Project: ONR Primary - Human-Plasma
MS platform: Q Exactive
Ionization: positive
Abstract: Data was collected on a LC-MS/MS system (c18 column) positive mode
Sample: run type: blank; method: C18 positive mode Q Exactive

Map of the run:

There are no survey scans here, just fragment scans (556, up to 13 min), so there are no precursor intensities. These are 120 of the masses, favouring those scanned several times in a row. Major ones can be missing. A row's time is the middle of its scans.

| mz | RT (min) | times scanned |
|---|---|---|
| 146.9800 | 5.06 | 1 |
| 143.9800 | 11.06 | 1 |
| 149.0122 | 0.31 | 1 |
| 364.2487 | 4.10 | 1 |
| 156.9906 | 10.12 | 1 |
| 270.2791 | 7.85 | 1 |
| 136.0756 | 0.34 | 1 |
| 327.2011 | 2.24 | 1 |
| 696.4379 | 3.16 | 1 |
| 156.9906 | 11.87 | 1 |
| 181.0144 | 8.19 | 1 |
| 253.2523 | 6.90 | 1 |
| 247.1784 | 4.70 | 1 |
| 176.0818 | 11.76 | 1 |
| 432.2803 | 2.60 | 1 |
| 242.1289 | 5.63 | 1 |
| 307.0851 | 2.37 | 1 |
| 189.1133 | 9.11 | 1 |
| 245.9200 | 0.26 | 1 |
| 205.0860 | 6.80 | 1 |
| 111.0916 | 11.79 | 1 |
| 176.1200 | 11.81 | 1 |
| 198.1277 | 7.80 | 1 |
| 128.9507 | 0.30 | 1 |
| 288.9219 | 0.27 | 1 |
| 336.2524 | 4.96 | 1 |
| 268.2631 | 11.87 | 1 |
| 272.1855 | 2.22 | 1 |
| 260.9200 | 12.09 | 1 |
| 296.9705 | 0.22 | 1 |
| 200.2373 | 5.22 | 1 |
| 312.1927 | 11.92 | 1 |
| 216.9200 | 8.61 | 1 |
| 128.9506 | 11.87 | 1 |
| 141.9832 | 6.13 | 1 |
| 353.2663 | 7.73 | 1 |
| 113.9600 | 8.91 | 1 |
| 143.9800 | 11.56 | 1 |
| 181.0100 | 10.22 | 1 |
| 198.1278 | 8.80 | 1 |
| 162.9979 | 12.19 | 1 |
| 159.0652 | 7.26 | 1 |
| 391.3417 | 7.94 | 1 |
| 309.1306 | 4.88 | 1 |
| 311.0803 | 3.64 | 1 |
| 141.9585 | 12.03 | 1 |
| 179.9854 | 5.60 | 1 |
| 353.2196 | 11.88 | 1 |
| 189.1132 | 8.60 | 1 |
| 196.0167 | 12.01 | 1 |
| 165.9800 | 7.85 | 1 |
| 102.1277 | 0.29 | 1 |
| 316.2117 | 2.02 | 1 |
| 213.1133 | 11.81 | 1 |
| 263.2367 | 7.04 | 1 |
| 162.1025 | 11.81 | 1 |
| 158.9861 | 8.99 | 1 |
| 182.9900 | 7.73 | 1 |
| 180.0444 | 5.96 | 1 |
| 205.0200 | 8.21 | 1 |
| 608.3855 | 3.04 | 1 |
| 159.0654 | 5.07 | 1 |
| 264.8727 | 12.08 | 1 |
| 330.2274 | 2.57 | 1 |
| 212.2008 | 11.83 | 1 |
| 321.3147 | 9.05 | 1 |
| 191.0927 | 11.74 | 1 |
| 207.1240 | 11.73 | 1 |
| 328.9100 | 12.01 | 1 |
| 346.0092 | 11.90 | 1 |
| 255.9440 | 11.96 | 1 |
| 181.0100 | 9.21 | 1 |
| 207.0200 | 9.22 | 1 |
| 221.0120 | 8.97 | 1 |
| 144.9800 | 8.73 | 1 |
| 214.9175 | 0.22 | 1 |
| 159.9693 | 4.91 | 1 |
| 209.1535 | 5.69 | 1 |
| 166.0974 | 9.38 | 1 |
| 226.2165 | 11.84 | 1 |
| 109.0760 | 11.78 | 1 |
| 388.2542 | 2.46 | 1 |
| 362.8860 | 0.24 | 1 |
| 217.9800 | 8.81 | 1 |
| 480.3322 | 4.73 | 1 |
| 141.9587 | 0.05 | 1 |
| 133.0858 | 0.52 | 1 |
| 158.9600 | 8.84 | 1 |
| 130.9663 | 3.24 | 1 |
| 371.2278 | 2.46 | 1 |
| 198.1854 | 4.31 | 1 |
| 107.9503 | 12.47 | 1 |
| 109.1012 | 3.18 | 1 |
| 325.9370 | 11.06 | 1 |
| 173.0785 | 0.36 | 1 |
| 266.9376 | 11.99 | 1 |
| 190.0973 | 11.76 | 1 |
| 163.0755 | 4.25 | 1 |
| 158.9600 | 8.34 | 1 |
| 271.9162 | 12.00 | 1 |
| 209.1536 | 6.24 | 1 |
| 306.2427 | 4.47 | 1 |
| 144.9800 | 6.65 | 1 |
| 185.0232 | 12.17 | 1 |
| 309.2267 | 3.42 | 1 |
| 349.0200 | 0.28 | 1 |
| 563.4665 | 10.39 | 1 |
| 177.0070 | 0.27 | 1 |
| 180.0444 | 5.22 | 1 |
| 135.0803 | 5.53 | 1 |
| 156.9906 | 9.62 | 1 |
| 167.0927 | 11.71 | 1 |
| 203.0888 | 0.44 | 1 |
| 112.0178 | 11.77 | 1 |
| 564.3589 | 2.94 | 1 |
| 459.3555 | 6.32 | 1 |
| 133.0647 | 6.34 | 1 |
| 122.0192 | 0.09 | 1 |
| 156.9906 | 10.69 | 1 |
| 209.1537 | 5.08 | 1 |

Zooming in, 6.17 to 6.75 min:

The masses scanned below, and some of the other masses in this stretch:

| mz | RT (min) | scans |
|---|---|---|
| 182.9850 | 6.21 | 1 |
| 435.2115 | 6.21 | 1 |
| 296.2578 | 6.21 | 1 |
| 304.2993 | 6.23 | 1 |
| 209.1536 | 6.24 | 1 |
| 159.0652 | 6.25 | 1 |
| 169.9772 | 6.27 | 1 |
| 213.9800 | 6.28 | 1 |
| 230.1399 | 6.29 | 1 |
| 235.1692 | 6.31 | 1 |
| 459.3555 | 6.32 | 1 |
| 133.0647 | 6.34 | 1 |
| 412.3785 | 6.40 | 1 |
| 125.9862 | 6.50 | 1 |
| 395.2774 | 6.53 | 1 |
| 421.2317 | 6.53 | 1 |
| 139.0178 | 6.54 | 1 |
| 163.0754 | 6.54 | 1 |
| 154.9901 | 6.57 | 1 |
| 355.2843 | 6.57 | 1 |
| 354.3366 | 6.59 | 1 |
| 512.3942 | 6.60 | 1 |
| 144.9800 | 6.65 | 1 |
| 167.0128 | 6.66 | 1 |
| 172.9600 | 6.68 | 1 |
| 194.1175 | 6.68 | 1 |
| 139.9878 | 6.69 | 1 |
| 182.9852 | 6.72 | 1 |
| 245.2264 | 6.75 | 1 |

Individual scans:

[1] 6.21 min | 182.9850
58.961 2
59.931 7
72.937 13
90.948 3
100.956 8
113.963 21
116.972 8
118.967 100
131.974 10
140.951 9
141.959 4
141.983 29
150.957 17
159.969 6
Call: Reads as inorganic or metal-containing ion.

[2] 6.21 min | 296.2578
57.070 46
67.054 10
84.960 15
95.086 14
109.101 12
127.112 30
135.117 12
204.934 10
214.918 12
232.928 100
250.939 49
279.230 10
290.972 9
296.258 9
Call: Ion formula C18H34NO2+; adduct and structure open. A better scan would help confirm this. Some main peaks are unassigned, so the spectrum may be mixed.

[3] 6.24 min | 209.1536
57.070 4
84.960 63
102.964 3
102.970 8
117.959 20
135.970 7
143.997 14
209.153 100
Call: Ion formula C13H21O2+; adduct and structure open. A better scan would help confirm this.

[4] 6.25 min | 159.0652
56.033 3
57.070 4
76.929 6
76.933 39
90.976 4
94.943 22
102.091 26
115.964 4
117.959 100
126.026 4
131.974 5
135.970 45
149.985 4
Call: Reads as inorganic or metal-containing ion.

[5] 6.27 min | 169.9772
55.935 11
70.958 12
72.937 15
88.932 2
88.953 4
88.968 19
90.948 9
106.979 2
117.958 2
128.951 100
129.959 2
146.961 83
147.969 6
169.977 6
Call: Reads as inorganic or metal-containing ion.

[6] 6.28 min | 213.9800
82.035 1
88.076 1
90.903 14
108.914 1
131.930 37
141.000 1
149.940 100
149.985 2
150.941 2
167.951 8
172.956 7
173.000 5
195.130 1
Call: Reads as inorganic or metal-containing ion.

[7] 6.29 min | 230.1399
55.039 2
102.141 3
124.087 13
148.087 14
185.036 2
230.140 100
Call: Ion formula probably C12H16N5+.
Annotated peaks:
  230.140 precursor
  148.087 C8H10N3+ (C4H6N2 lost)
  124.087 C6H10N3+

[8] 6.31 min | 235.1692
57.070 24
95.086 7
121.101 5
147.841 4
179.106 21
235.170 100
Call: Likely 3,5-Ditert-butyl-4-hydroxybenzaldehyde, CC(C)(C)c1cc(C=O)cc(C(C)(C)C)c1O (C15H22O2, [M+H]+).
Annotated peaks:
  235.170 precursor
  179.106 C11H15O2+ (piece *c1cc(C=O)cc(C(C)(C)C)c1O)
  121.101 C9H13+
  95.086 C7H11+
  57.070 C4H9+ (piece *C(C)(C)C)
Structure candidates for C15H22O2 [M+H]+, most likely first:
  3,5-Ditert-butyl-4-hydroxybenzaldehyde, CC(C)(C)c1cc(C=O)cc(C(C)(C)C)c1O, p=0.85
  3,5-Di-tert-butylsalicylaldehyde, CC(C)(C)c1cc(C=O)c(O)c(C(C)(C)C)c1, p=0.06
  none of these, p=0.09

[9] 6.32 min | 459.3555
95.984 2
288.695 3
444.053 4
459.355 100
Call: Ion formula probably C26H48N2NaO3+. This ion alone may not settle the call.

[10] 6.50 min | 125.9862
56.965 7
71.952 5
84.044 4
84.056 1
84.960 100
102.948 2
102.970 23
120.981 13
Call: Likely calcium adduct ion: CaC3H4NO2+.

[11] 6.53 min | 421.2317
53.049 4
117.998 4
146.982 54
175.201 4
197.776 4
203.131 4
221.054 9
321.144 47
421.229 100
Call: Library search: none. Ranked ion formulas (unconfirmed): C18H39NaO7P+ 0.56. Top candidate: [M+Na]+ of C18H39O7P. Under C18H39NaO7P+: fragments: 321.144 C12H27NaO6P+, 221.054 C6H15NaO5P+, 146.982 C2H5NaO4P+.

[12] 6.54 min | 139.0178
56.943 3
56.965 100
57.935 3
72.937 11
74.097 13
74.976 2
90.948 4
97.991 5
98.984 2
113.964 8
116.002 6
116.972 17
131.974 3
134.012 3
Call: Reads as inorganic or metal-containing ion.

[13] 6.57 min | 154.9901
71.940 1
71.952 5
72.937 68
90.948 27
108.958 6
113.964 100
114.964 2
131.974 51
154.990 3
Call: Reads as inorganic or metal-containing ion.

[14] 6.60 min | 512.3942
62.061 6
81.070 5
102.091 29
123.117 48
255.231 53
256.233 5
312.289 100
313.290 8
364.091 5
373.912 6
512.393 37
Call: Ion C29H54NO6+, likely [M+H]+ of C29H53NO6; structure open.
Annotated peaks:
  512.393 precursor
  312.289 C19H38NO2+
  255.231 C16H31O2+
  123.117 C9H15+
  102.091 C5H12NO+
  81.070 C6H9+
  62.061 C2H8NO+
Structure candidates for C29H53NO6 [M+H]+, most likely first:
  CCCCCCCCCCCCCC(=O)OCCN1C(C)(C)CC(OC(=O)CCC(=O)O)CC1(C)C (in silico), p=0.17
  none of these, p=0.83

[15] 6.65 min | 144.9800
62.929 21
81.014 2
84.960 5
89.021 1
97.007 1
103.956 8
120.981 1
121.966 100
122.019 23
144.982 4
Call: Reads as inorganic or metal-containing ion.

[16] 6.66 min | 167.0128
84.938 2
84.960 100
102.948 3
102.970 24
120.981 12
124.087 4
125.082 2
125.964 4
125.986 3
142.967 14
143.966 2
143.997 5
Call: Reads as inorganic or metal-containing ion.

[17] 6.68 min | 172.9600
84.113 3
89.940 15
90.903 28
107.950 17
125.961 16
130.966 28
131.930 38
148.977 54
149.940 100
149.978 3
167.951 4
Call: Reads as inorganic or metal-containing ion.

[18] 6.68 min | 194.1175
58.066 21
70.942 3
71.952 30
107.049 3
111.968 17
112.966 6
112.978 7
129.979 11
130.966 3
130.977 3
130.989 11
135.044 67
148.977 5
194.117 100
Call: Ion C11H16NO2+, likely [M]+ of C11H16NO2; structure open.
Annotated peaks:
  194.117 precursor
  135.044 C8H7O2+ (C3H9N lost)
  107.049 C7H7O+ (C4H9NO lost)
  58.066 C3H8N+
Structure candidates for C11H16NO2 [M]+, most likely first:
  (4-carboxyphenyl)methyl-trimethylazanium, C[N+](C)(C)Cc1ccc(C(=O)O)cc1, p=0.48
  (3-carboxyphenyl)methyl-trimethylazanium, C[N+](C)(C)Cc1cccc(C(=O)O)c1, p=0.03
  none of these, p=0.49

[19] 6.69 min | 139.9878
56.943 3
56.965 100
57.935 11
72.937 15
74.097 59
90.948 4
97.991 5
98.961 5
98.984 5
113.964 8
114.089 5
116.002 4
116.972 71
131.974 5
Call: Reads as inorganic or metal-containing ion.

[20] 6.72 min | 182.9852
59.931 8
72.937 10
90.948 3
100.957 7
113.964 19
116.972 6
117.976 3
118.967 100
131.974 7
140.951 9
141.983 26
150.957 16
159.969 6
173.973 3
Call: Reads as inorganic or metal-containing ion.

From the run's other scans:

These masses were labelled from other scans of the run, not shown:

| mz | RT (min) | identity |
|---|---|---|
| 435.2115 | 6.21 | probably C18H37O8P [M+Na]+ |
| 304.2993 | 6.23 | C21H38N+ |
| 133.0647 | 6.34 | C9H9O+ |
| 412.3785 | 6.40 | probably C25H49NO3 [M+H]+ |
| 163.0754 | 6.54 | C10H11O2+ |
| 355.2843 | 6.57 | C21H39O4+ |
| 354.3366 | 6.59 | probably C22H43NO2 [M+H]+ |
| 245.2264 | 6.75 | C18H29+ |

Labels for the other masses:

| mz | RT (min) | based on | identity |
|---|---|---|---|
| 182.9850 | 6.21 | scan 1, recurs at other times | probably an inorganic or metal-containing ion (perhaps background, or a peak's tail) |
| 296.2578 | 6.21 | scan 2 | probably C18H34NO2+ (the spectrum may be mixed) |
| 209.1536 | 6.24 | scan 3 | probably C13H21O2+ |
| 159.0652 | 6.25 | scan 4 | probably an inorganic or metal-containing ion |
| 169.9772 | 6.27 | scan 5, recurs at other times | probably an inorganic or metal-containing ion (perhaps background, or a peak's tail) |
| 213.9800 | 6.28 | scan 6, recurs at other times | probably an inorganic or metal-containing ion (perhaps background, or a peak's tail) |
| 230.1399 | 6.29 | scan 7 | tentatively C12H16N5+ |
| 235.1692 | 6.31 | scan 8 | likely 3,5-Ditert-butyl-4-hydroxybenzaldehyde, C15H22O2 [M+H]+, usually a lab contaminant |
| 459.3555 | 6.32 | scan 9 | tentatively C26H48N2NaO3+ |
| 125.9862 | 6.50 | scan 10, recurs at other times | probably a calcium adduct ion (perhaps background, or a peak's tail) |
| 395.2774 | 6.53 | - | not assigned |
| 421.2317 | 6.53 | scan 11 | not assigned |
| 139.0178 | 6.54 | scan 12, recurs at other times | probably an inorganic or metal-containing ion (perhaps background, or a peak's tail) |
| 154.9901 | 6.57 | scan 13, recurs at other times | probably an inorganic or metal-containing ion (perhaps background, or a peak's tail) |
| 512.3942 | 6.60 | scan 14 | probably C29H53NO6 [M+H]+ |
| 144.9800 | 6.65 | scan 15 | probably an inorganic or metal-containing ion |
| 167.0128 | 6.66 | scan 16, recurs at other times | probably an inorganic or metal-containing ion (perhaps background, or a peak's tail) |
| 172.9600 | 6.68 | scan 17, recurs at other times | probably an inorganic or metal-containing ion (perhaps background, or a peak's tail) |
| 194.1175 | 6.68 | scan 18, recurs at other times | probably C11H16NO2 [M]+ (perhaps background, or a peak's tail) |
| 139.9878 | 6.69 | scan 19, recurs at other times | probably an inorganic or metal-containing ion (perhaps background, or a peak's tail) |
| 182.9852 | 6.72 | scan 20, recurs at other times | probably an inorganic or metal-containing ion (perhaps background, or a peak's tail) |